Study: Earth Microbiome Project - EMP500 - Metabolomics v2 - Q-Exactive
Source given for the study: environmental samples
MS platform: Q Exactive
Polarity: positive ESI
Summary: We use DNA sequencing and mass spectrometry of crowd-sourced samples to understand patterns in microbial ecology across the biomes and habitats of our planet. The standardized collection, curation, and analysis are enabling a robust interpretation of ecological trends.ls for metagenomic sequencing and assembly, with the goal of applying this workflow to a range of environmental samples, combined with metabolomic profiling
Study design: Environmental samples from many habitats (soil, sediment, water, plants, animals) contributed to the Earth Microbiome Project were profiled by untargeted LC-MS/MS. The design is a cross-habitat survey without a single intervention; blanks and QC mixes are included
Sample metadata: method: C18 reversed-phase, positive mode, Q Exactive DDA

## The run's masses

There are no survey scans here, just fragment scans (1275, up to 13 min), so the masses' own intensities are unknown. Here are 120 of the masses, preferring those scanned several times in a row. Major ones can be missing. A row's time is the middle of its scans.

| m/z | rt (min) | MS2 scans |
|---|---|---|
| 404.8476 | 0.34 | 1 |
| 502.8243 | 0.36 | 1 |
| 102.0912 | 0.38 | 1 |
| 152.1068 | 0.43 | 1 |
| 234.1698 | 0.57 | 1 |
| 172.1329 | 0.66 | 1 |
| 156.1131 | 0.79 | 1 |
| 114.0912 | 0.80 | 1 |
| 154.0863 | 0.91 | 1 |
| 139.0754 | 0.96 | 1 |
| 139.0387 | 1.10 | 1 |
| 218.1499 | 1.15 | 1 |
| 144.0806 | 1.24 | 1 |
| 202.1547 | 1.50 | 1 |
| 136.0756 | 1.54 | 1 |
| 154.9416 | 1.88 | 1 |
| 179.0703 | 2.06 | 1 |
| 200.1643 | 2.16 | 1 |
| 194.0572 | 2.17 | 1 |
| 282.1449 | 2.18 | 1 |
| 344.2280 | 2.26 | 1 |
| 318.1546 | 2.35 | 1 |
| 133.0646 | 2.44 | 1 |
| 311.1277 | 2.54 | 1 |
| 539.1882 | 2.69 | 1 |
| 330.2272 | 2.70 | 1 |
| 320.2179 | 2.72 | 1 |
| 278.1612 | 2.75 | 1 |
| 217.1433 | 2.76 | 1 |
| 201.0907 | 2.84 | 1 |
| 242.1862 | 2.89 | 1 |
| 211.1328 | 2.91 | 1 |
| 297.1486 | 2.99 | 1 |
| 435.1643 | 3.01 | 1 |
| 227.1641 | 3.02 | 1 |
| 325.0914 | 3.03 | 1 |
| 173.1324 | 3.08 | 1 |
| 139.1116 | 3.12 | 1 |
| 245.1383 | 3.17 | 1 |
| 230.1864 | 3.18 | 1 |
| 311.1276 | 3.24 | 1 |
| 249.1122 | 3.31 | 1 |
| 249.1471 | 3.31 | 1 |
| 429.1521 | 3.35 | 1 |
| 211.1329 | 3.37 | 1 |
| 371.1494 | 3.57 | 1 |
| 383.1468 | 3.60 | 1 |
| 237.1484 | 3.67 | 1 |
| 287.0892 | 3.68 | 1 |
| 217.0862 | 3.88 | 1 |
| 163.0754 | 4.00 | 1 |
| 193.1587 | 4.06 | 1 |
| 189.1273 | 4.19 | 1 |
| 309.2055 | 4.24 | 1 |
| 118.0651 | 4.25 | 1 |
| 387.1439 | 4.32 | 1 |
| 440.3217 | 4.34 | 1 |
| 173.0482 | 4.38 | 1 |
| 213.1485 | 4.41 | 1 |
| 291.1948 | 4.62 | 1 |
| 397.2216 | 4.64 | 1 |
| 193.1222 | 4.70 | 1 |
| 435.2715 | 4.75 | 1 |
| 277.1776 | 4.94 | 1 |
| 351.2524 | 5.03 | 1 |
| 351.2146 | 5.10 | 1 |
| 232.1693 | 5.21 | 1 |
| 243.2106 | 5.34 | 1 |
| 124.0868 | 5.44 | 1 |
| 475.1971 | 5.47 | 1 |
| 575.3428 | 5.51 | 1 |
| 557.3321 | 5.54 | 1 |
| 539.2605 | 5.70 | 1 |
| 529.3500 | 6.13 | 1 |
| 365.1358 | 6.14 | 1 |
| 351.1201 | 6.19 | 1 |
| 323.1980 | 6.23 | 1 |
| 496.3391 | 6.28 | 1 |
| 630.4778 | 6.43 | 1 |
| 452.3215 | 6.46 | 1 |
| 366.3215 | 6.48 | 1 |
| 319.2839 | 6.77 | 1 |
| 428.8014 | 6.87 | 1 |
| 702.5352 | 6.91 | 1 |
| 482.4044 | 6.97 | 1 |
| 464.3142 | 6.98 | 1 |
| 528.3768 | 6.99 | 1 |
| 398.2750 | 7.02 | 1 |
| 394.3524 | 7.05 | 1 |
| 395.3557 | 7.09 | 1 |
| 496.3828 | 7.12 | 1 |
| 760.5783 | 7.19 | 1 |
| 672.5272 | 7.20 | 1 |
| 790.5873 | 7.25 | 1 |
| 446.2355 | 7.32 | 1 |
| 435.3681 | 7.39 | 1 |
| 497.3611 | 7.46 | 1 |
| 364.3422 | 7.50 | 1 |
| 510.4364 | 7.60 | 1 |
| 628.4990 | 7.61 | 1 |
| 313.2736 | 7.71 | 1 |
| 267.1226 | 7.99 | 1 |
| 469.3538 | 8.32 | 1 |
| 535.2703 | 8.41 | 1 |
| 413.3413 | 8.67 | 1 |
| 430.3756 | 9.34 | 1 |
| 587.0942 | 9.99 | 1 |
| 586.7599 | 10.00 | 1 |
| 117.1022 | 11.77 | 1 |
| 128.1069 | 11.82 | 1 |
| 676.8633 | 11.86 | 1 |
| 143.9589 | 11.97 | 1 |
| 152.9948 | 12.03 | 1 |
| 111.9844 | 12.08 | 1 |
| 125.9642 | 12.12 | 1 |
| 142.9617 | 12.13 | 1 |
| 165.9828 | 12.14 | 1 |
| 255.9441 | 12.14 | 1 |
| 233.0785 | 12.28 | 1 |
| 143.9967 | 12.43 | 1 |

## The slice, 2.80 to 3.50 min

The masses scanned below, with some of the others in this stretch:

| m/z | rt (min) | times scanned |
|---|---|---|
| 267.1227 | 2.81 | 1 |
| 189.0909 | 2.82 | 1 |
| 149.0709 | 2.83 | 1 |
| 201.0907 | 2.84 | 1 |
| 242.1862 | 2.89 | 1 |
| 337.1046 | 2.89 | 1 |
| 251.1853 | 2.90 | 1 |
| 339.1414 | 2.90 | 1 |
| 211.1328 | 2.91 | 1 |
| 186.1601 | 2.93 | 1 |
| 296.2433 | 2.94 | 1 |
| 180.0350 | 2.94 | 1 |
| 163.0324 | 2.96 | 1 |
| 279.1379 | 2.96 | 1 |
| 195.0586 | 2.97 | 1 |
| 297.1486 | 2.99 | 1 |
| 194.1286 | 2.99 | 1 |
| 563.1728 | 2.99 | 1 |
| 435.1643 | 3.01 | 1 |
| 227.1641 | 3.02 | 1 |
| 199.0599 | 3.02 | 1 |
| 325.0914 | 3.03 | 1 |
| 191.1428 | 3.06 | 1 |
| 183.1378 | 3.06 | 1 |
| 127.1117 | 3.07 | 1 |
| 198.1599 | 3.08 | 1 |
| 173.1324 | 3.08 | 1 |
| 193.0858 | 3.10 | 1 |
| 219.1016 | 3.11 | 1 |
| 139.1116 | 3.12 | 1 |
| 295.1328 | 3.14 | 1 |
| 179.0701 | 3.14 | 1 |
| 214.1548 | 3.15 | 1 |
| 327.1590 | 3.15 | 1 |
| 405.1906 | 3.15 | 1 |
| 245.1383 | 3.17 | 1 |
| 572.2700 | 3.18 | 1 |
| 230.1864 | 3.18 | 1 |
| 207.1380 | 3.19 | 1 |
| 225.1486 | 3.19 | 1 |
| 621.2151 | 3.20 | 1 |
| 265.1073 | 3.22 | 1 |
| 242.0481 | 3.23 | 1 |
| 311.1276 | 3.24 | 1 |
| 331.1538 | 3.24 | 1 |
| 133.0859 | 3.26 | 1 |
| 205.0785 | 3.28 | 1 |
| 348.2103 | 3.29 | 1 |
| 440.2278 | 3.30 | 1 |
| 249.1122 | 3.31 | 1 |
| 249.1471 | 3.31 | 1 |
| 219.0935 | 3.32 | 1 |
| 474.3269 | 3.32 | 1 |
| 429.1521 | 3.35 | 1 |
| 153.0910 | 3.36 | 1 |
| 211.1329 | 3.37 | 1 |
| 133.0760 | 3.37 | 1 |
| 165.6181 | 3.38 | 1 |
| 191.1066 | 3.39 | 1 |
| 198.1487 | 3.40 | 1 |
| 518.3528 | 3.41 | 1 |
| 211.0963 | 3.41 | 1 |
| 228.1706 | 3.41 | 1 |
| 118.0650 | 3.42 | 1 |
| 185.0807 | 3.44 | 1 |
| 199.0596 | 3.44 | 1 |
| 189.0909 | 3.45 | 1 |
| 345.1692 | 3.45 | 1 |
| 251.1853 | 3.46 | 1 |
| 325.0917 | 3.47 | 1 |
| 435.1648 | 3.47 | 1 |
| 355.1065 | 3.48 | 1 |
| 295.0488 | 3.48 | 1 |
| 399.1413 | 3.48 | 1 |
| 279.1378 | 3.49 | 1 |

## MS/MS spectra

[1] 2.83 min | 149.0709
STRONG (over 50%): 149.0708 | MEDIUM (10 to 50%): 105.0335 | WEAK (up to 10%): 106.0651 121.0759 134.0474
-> C8H9N2O+; most likely C8H8N2O as [M+H]+. No structure assigned.
Candidates for C8H8N2O [M+H]+, with the chance of each: 5-methyl-1,3-dihydrobenzimidazol-2-one, Cc1ccc2[nH]c(=O)[nH]c2c1: 0.28; 4-methyl-1,3-dihydrobenzimidazol-2-one, Cc1cccc2[nH]c(=O)[nH]c12: 0.05; not listed: 0.67
Fragment ions: 105.0335 C7H5O+ (loss of CH4N2); 106.0651 C7H8N+ (loss of HNCO); 121.0759 C7H9N2+ (loss of CO); 134.0474 C7H6N2O+•; 149.0708 precursor

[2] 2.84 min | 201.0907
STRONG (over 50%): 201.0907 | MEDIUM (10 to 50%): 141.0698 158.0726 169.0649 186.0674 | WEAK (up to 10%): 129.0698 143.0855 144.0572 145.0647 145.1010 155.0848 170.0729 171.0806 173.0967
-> Composition C13H13O2+; not identified further. Possibly formed in the source.
Fragment ions: 129.0698 C10H9+ (loss of C3H4O2); 141.0698 C11H9+ (loss of C2H4O2); 143.0855 C11H11+ (loss of C2H2O2); 145.0647 C10H9O+ (loss of C3H4O); 145.1010 C11H13+ (loss of C2O2); 155.0848 C12H11+ (loss of CH2O2); 158.0726 C11H10O+•; 169.0649 C12H9O+ (loss of CH4O); 170.0729 C12H10O+•; 171.0806 C12H11O+ (loss of CH2O); 173.0967 C12H13O+ (loss of CO); 186.0674 C12H10O2+•; 201.0907 precursor

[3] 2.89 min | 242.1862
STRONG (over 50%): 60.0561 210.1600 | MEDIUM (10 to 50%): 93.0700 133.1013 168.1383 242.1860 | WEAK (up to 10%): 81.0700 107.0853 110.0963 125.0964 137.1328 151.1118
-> Tentative composition C12H24N3O2+. Another ion of the same compound would help confirm this.
Fragment ions: 81.0700 C6H9+; 93.0700 C7H9+; 107.0853 C8H11+; 110.0963 C7H12N+; 125.0964 C8H13O+; 133.1013 C10H13+; 137.1328 C10H17+; 151.1118 C10H15O+ (loss of C2H9N3O); 168.1383 C10H18NO+ (loss of C2H6N2O); 210.1600 C11H20N3O+ (loss of CH4O); 242.1860 precursor

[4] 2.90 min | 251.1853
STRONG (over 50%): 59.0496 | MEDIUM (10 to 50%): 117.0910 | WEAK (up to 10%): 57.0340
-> [M+H]+ of C12H26O5; best candidate, uncertain: Tetrapropylene glycol, CC(O)COC(C)COC(C)COC(C)CO. Class: Organooxygen compounds.
Candidates for C12H26O5 [M+H]+, with the chance of each: Tetrapropylene glycol, CC(O)COC(C)COC(C)COC(C)CO: 0.54; CC(O)COCC(C)OC(C)COCC(C)O: 0.07; 1-[2-[2-(2-hydroxypropoxy)propoxy]propoxy]propan-2-ol, CC(O)COCC(C)OCC(C)OCC(C)O: 0.06; 3-[3-[3-(3-hydroxypropoxy)propoxy]propoxy]propan-1-ol, OCCCOCCCOCCCOCCCO: 0.04; not listed: 0.29
Fragment ions: 57.0340 C3H5O+; 59.0496 C3H7O+; 117.0910 C6H13O2+

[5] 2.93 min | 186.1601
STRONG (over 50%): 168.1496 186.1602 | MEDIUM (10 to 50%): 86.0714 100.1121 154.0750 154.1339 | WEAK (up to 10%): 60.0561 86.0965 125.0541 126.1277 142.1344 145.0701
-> Composition C9H20N3O+; not identified further.
Fragment ions: 86.0714 C3H8N3+; 86.0965 C5H12N+; 100.1121 C6H14N+ (loss of C3H6N2O); 126.1277 C8H16N+ (loss of CH4N2O); 142.1344 C7H16N3+ (loss of C2H4O); 154.1339 C8H16N3+ (loss of CH4O); 168.1496 C9H18N3+ (loss of H2O); 186.1602 precursor

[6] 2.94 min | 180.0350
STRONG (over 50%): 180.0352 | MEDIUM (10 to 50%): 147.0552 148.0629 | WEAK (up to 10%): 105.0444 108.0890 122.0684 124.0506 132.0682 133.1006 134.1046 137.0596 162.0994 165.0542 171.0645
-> Small ions: 105.0444 C6H5N2+.

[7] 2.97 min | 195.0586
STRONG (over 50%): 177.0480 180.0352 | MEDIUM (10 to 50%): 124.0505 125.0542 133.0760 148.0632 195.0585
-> C9H11N2OS+; most likely C9H10N2OS as [M+H]+. No structure assigned.
Fragment ions: 133.0760 C8H9N2+ (loss of CH2OS); 148.0632 C8H8N2O+•; 177.0480 C9H9N2S+ (loss of H2O); 180.0352 C8H8N2OS+•; 195.0585 precursor

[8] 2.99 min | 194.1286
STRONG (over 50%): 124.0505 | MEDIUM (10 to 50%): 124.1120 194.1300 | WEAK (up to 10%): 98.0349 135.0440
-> Composition C10H16N3O+; not identified further.
Fragment ions: 98.0349 C3H4N3O+ (loss of C7H12); 124.0505 C5H6N3O+ (loss of C5H10); 124.1120 C8H14N+ (loss of C2H2N2O); 194.1300 precursor

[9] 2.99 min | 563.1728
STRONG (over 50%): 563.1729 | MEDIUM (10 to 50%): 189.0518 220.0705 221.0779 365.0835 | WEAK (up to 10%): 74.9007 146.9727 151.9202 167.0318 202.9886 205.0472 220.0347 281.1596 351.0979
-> C25H32NaO13+; most likely C25H32O13 as [M+Na]+. No structure assigned. Class: Tannins.
Fragment ions: 167.0318 C6H8NaO4+; 189.0518 C9H10NaO3+; 205.0472 C9H10NaO4+; 220.0347 C9H9NaO5+•; 220.0705 C10H13NaO4+•; 221.0779 C10H14NaO4+; 281.1596 C12H25O7+; 365.0835 C15H18NaO9+; 563.1729 precursor

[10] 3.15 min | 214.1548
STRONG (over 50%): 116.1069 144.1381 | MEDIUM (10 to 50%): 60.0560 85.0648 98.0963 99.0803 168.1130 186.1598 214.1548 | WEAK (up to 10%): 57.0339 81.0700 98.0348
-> C10H20N3O2+; most likely C10H19N3O2 as [M+H]+. No structure assigned.
Fragment ions: 57.0339 C3H5O+; 81.0700 C6H9+; 85.0648 C5H9O+; 98.0348 C3H4N3O+; 98.0963 C6H12N+; 99.0803 C6H11O+; 116.1069 C6H14NO+ (loss of C4H6N2O); 144.1381 C8H18NO+ (loss of C2H2N2O); 168.1130 C8H14N3O+ (loss of C2H6O); 186.1598 C9H20N3O+ (loss of CO); 214.1548 precursor

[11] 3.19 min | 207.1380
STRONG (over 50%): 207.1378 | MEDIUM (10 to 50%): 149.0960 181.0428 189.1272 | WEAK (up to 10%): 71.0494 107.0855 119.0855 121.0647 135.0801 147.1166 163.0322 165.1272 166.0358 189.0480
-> Composition C13H19O2+; not identified further.
Fragment ions: 71.0494 C4H7O+; 107.0855 C8H11+; 119.0855 C9H11+ (loss of C4H8O2); 121.0647 C8H9O+ (loss of C5H10O); 135.0801 C9H11O+ (loss of C4H8O); 147.1166 C11H15+ (loss of C2H4O2); 149.0960 C10H13O+ (loss of C3H6O); 165.1272 C11H17O+ (loss of C2H2O); 189.1272 C13H17O+ (loss of H2O); 207.1378 precursor

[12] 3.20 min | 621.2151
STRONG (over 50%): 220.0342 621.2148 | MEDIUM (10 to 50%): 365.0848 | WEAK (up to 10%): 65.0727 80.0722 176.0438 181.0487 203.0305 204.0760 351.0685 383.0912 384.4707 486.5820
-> C28H38NaO14+; most likely C28H38O14 as [M+Na]+. No structure assigned.
Fragment ions: 176.0438 C8H9NaO3+•; 181.0487 C9H9O4+; 203.0305 C9H8NaO4+; 204.0760 C10H13NaO3+•; 220.0342 C9H9NaO5+•; 351.0685 C14H16NaO9+; 365.0848 C15H18NaO9+; 621.2148 precursor

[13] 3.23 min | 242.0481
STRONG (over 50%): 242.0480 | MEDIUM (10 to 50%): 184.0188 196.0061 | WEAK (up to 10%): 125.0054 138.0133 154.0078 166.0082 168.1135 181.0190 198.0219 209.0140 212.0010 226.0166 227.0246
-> C10H12NO4S+; most likely C10H11NO4S as [M+H]+. No structure assigned.
Fragment ions: 125.0054 C6H5OS+; 138.0133 C7H6OS+•; 166.0082 C8H6O2S+•; 181.0190 C8H7NO2S+•; 184.0188 C8H8O3S+•; 196.0061 C8H6NO3S+ (loss of C2H6O); 198.0219 C8H8NO3S+ (loss of C2H4O); 209.0140 C9H7NO3S+•; 212.0010 C8H6NO4S+ (loss of C2H6); 226.0166 C9H8NO4S+ (loss of CH4); 227.0246 C9H9NO4S+•; 242.0480 precursor

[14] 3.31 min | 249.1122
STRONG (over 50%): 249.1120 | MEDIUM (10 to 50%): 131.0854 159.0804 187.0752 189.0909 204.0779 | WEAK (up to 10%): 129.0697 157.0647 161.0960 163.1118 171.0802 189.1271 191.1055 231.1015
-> Composition C14H17O4+; not identified further.
Fragment ions: 129.0697 C10H9+; 131.0854 C10H11+; 157.0647 C11H9O+ (loss of C3H8O3); 159.0804 C11H11O+ (loss of C3H6O3); 161.0960 C11H13O+ (loss of C3H4O3); 163.1118 C11H15O+ (loss of C3H2O3); 171.0802 C12H11O+ (loss of C2H6O3); 187.0752 C12H11O2+ (loss of C2H6O2); 189.0909 C12H13O2+ (loss of C2H4O2); 204.0779 C12H12O3+•; 231.1015 C14H15O3+ (loss of H2O); 249.1120 precursor

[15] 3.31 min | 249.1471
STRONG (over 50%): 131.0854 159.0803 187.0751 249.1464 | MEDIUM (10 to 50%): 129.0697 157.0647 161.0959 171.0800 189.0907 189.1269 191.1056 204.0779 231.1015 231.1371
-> Composition C15H21O3+; not identified further.
Fragment ions: 129.0697 C10H9+; 131.0854 C10H11+; 159.0803 C11H11O+ (loss of C4H10O2); 161.0959 C11H13O+ (loss of C4H8O2); 171.0800 C12H11O+; 187.0751 C12H11O2+; 189.0907 C12H13O2+ (loss of C3H8O); 189.1269 C13H17O+ (loss of C2H4O2); 191.1056 C12H15O2+ (loss of C3H6O); 231.1371 C15H19O2+ (loss of H2O); 249.1464 precursor

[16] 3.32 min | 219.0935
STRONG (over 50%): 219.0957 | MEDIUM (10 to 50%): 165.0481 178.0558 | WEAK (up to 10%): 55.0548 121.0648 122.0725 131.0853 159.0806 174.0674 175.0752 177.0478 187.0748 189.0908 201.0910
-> Small ions: 131.0853 C10H11+.

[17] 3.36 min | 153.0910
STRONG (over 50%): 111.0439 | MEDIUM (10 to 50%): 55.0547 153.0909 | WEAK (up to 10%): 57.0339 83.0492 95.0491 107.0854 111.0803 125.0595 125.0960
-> C9H13O2+; most likely C9H12O2 as [M+H]+. No structure assigned.
Candidates for C9H12O2 [M+H]+, with the chance of each: 2-Isopropyl-1,4-benzenediol, CC(C)c1cc(O)ccc1O: 0.09; 4-butylcyclopent-4-ene-1,3-dione, CCCCC1=CC(=O)CC1=O: 0.07; 3-butylidene-5-methylfuran-2-one, CCCC=C1C=C(C)OC1=O: 0.05; not listed: 0.79
Fragment ions: 55.0547 C4H7+ (loss of C5H6O2); 57.0339 C3H5O+ (loss of C6H8O); 83.0492 C5H7O+ (loss of C4H6O); 95.0491 C6H7O+ (loss of C3H6O); 107.0854 C8H11+ (loss of CH2O2); 111.0439 C6H7O2+ (loss of C3H6); 111.0803 C7H11O+ (loss of C2H2O); 125.0595 C7H9O2+ (loss of C2H4); 125.0960 C8H13O+ (loss of CO); 153.0909 precursor

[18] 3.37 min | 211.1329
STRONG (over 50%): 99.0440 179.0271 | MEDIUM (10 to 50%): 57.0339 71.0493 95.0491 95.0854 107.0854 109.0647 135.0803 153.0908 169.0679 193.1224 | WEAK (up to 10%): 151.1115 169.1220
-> Composition C12H19O3+; not identified further.
Fragment ions: 57.0339 C3H5O+; 71.0493 C4H7O+; 95.0491 C6H7O+; 95.0854 C7H11+; 99.0440 C5H7O2+; 107.0854 C8H11+; 109.0647 C7H9O+; 135.0803 C9H11O+ (loss of C3H8O2); 151.1115 C10H15O+ (loss of C2H4O2); 153.0908 C9H13O2+ (loss of C3H6O); 169.1220 C10H17O2+ (loss of C2H2O); 193.1224 C12H17O2+ (loss of H2O)

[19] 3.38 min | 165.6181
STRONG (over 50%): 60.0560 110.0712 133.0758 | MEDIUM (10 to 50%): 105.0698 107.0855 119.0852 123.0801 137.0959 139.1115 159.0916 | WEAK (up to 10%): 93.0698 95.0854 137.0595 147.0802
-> Unassigned.

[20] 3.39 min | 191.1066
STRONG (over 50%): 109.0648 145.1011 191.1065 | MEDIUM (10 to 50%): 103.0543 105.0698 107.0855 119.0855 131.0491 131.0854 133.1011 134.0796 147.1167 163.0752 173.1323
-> Composition C12H15O2+; not identified further.
Fragment ions: 103.0543 C8H7+ (loss of C4H8O2); 105.0698 C8H9+ (loss of C4H6O2); 107.0855 C8H11+ (loss of C4H4O2); 109.0648 C7H9O+ (loss of C5H6O); 119.0855 C9H11+ (loss of C3H4O2); 131.0491 C9H7O+ (loss of C3H8O); 131.0854 C10H11+ (loss of C2H4O2); 133.1011 C10H13+ (loss of C2H2O2); 145.1011 C11H13+ (loss of CH2O2); 147.1167 C11H15+ (loss of CO2); 163.0752 C10H11O2+ (loss of C2H4); 191.1065 precursor

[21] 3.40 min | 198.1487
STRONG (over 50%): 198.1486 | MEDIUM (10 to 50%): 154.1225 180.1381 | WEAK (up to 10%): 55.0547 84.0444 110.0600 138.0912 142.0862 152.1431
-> Composition C11H20NO2+; not identified further.
Fragment ions: 55.0547 C4H7+; 84.0444 C4H6NO+; 110.0600 C6H8NO+ (loss of C5H12O); 138.0912 C8H12NO+ (loss of C3H8O); 142.0862 C7H12NO2+ (loss of C4H8); 152.1431 C10H18N+ (loss of CH2O2); 154.1225 C9H16NO+ (loss of C2H4O); 180.1381 C11H18NO+ (loss of H2O); 198.1486 precursor

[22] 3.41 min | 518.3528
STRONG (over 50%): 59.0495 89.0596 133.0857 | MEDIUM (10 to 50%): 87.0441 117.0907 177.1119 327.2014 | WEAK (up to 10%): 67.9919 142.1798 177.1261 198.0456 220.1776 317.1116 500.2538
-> C23H52NO11+; most likely C23H48O11 as [M+NH4]+. No structure assigned. Class: Organooxygen compounds.
Candidates for C23H48O11 [M+NH4]+, with the chance of each: CC(CO)OCC(C)OCC(C)OCCOCCOCCOCCOCCOCCOCCO (in silico): 0.16; not listed: 0.84
Fragment ions: 59.0495 C3H7O+; 87.0441 C4H7O2+; 89.0596 C4H9O2+; 117.0907 C6H13O2+; 133.0857 C6H13O3+; 177.1119 C8H17O4+; 327.2014 C14H31O8+

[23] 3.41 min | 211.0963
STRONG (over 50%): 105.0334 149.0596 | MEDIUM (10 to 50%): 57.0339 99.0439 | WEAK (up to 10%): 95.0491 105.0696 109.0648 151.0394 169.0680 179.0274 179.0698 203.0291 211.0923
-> C11H15O4+; most likely C11H14O4 as [M+H]+. No structure assigned. Class: Benzene and substituted derivatives.
Candidates for C11H14O4 [M+H]+, with the chance of each: 2-(2-Hydroxyethoxy)ethyl benzoate, O=C(OCCOCCO)c1ccccc1: 0.37; not listed: 0.63
Fragment ions: 57.0339 C3H5O+; 95.0491 C6H7O+; 99.0439 C5H7O2+; 105.0334 C7H5O+; 105.0696 C8H9+; 109.0648 C7H9O+; 149.0596 C9H9O2+ (loss of C2H6O2); 151.0394 C8H7O3+ (loss of C3H8O); 179.0698 C10H11O3+ (loss of CH4O)

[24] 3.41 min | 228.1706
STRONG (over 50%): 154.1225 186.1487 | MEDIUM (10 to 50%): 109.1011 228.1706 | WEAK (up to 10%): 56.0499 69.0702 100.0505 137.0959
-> C11H22N3O2+; most likely C11H21N3O2 as [M+H]+. No structure assigned.
Candidates for C11H21N3O2 [M+H]+, with the chance of each: COC(=O)CCCCCC1N=C(N)NC1C: 0.12; COC(=O)CCCC1CCN(C(=N)N)CC1 (in silico): 0.04; not listed: 0.84
Fragment ions: 56.0499 C3H6N+; 69.0702 C5H9+; 100.0505 C3H6N3O+; 109.1011 C8H13+; 137.0959 C9H13O+ (loss of C2H9N3O); 154.1225 C9H16NO+ (loss of C2H6N2O); 186.1487 C10H20NO2+ (loss of CH2N2); 228.1706 precursor

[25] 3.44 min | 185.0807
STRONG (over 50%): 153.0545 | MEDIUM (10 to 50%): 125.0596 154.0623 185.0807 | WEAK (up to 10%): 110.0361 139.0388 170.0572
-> C9H12O4, seen as [M+H]+. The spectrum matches 3,4,5-Trimethoxyphenol, COc1cc(O)cc(OC)c1OC (MSI level 2). (Benzenoids > Phenols).
Fragment ions: 125.0596 C7H9O2+ (loss of C2H4O2); 139.0388 C7H7O3+ (loss of C2H6O); 153.0545 C8H9O3+ (loss of CH4O); 154.0623 C8H10O3+•; 185.0807 precursor

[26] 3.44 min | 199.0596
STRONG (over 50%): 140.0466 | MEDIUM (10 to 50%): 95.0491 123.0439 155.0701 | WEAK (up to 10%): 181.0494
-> Syringic acid, C9H10O5, [M+H]+, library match (level 2). SMILES COc1cc(C(=O)O)cc(OC)c1O Stereochemistry is not determined. Class: Benzenoids / Benzene and substituted derivatives.
Fragment ions: 95.0491 C6H7O+; 123.0439 C7H7O2+ (loss of C2H4O3); 140.0466 C7H8O3+•; 155.0701 C8H11O3+ (loss of CO2); 181.0494 C9H9O4+ (loss of H2O)

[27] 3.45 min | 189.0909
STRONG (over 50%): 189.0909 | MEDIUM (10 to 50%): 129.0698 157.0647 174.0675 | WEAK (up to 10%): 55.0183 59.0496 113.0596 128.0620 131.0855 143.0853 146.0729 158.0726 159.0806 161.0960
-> Composition C12H13O2+; not identified further.
Fragment ions: 55.0183 C3H3O+; 59.0496 C3H7O+; 113.0596 C6H9O2+ (loss of C6H4); 129.0698 C10H9+ (loss of C2H4O2); 131.0855 C10H11+ (loss of C2H2O2); 143.0853 C11H11+ (loss of CH2O2); 157.0647 C11H9O+ (loss of CH4O); 158.0726 C11H10O+•; 159.0806 C11H11O+ (loss of CH2O); 161.0960 C11H13O+ (loss of CO); 174.0675 C11H10O2+•; 189.0909 precursor

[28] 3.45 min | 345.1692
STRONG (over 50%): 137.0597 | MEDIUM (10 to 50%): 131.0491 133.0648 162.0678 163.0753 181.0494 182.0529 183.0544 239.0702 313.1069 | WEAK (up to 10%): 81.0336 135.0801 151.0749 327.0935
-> Composition C20H25O5+; not identified further.
Candidates, with the chance of each: Secoisolariciresinol, COc1cc(CC(CO)C(CO)Cc2ccc(O)c(OC)c2)ccc1O as [M+H-H2O]+: 0.22; 3,4-Divanillyltetrahydrofuran, COc1cc(CC2COCC2Cc2ccc(O)c(OC)c2)ccc1O as [M+H]+: 0.11; not listed: 0.67
Fragment ions: 81.0336 C5H5O+; 131.0491 C9H7O+; 133.0648 C9H9O+; 135.0801 C9H11O+; 137.0597 C8H9O2+; 151.0749 C9H11O2+; 162.0678 C10H10O2+•; 163.0753 C10H11O2+; 181.0494 C9H9O4+

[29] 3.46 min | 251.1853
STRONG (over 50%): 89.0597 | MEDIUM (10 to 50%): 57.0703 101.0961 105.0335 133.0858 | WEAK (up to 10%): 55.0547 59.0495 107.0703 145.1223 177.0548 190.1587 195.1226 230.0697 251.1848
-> C12H26O5, [M+H]+: Tetraethyleneglycol monobutyl ether or an isomer (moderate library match). CCCCOCCOCCOCCOCCO.
Fragment ions: 55.0547 C4H7+; 57.0703 C4H9+; 59.0495 C3H7O+; 89.0597 C4H9O2+; 101.0961 C6H13O+; 107.0703 C4H11O3+; 133.0858 C6H13O3+; 145.1223 C8H17O2+; 195.1226 C8H19O5+ (loss of C4H8); 251.1848 precursor

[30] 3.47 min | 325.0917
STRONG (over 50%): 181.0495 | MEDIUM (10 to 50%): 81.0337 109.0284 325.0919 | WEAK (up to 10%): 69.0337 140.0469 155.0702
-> Composition C15H17O8+; not identified further.
Candidates for C15H20O10 [M+H-2H2O]+, with the chance of each: COc1cc(C(=O)OCC2OC(O)C(O)C(O)C2O)cc(OC)c1O: 0.28; not listed: 0.72
Fragment ions: 69.0337 C4H5O+; 81.0337 C5H5O+; 109.0284 C6H5O2+; 155.0702 C8H11O3+; 181.0495 C9H9O4+; 325.0919 precursor

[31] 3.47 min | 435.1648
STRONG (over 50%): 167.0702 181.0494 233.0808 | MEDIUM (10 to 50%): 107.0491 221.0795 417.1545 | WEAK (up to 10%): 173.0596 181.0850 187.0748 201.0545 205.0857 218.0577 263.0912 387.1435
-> C22H27O9+; most likely C22H26O9 as [M+H]+. No structure assigned.
Candidates for C22H26O9 [M+H]+, with the chance of each: Ciwujiatone, COc1cc(C(=O)C2COC(c3cc(OC)c(O)c(OC)c3)C2CO)cc(OC)c1O: 0.45; COc1cc(C2OCC3C2COC3(O)c2cc(OC)c(O)c(OC)c2)cc(OC)c1O (in silico): 0.03; not listed: 0.52
Fragment ions: 107.0491 C7H7O+; 167.0702 C9H11O3+; 173.0596 C11H9O2+; 181.0494 C9H9O4+; 181.0850 C10H13O3+; 187.0748 C12H11O2+; 201.0545 C12H9O3+; 205.0857 C12H13O3+; 233.0808 C13H13O4+; 263.0912 C14H15O5+; 387.1435 C21H23O7+ (loss of CH4O2); 417.1545 C22H25O8+ (loss of H2O)

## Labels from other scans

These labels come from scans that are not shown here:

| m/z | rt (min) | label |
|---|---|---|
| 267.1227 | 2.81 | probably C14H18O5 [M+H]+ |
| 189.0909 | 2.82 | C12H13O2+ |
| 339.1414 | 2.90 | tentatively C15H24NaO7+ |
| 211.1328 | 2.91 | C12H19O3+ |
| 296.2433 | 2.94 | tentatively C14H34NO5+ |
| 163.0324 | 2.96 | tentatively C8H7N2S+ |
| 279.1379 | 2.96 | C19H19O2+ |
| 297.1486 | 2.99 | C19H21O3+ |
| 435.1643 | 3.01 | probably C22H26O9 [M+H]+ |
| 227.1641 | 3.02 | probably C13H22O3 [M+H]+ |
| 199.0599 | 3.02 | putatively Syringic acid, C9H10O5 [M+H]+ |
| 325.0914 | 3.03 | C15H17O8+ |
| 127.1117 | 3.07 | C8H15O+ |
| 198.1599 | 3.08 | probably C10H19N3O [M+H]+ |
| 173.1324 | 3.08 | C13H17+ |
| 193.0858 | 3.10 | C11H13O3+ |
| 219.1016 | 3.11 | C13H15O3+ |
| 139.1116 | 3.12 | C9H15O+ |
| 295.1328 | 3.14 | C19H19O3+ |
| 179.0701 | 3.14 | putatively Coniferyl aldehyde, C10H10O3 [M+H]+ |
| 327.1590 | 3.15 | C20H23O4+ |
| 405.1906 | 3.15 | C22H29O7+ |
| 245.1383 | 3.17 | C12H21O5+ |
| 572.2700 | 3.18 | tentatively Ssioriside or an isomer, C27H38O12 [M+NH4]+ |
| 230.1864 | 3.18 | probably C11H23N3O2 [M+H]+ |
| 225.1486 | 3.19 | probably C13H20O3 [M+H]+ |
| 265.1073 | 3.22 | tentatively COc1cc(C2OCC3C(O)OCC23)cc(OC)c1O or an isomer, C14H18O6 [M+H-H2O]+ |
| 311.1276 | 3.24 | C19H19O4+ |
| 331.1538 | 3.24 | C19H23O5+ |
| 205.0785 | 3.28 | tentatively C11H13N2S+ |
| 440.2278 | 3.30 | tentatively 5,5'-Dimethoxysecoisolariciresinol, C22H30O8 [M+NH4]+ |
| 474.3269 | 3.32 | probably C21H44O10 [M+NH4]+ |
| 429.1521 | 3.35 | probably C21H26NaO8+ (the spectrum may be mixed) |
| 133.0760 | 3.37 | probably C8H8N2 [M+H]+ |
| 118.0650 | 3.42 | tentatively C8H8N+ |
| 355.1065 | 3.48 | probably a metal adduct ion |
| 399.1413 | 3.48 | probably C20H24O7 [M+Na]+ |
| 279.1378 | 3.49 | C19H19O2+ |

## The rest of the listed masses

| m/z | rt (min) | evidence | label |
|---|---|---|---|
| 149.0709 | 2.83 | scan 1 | probably C8H8N2O [M+H]+ |
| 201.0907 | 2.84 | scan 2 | C13H13O2+ |
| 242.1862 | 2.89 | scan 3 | tentatively C12H24N3O2+ |
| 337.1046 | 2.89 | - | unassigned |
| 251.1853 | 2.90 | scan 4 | tentatively Tetrapropylene glycol, C12H26O5 [M+H]+, usually a lab contaminant |
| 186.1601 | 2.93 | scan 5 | C9H20N3O+ |
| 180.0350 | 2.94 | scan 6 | unassigned |
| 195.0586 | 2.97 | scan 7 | probably C9H10N2OS [M+H]+ |
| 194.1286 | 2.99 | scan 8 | C10H16N3O+ |
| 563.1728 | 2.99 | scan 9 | probably C25H32O13 [M+Na]+ |
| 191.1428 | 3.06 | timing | probably [M+H-2H2O]+ of the molecule that gives 227.1641 (C13H22O3) |
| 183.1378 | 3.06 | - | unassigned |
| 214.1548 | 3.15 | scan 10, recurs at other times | probably C10H19N3O2 [M+H]+ (perhaps background, or a peak's tail) |
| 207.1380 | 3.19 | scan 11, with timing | probably [M+H-H2O]+ of the molecule that gives 225.1486 (C13H20O3) |
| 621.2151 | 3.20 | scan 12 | probably C28H38O14 [M+Na]+ |
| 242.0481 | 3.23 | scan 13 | probably C10H11NO4S [M+H]+ |
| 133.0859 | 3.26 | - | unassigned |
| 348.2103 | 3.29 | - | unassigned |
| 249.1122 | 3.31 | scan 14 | C14H17O4+ |
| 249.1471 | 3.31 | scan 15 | C15H21O3+ |
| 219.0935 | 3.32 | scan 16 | unassigned |
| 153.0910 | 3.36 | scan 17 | probably C9H12O2 [M+H]+ |
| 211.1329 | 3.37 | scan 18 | C12H19O3+ |
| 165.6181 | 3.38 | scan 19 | unassigned |
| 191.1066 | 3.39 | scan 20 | C12H15O2+ |
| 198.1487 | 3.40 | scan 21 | C11H20NO2+ |
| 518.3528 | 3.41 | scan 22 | probably C23H48O11 [M+NH4]+ |
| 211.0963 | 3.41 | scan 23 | probably C11H14O4 [M+H]+ |
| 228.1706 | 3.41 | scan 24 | probably C11H21N3O2 [M+H]+ |
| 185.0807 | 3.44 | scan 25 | putatively 3,4,5-Trimethoxyphenol, C9H12O4 [M+H]+ |
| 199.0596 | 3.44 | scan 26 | putatively Syringic acid, C9H10O5 [M+H]+ |
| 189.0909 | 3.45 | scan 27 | C12H13O2+ |
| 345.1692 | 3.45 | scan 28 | C20H25O5+ |
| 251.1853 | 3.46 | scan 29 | tentatively Tetraethyleneglycol monobutyl ether or an isomer, C12H26O5 [M+H]+, usually a lab contaminant |
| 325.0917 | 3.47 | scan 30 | C15H17O8+ |
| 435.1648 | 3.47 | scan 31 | probably C22H26O9 [M+H]+ |
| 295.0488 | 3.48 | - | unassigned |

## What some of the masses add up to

- At 3.02 min, 2 masses probably come from one molecule, C13H22O3: 227.1641 [M+H]+ and 191.1428 [M+H-2H2O]+.
- At 3.19 min, 2 masses probably come from one molecule, C13H20O3: 225.1486 [M+H]+ and 207.1380 [M+H-H2O]+.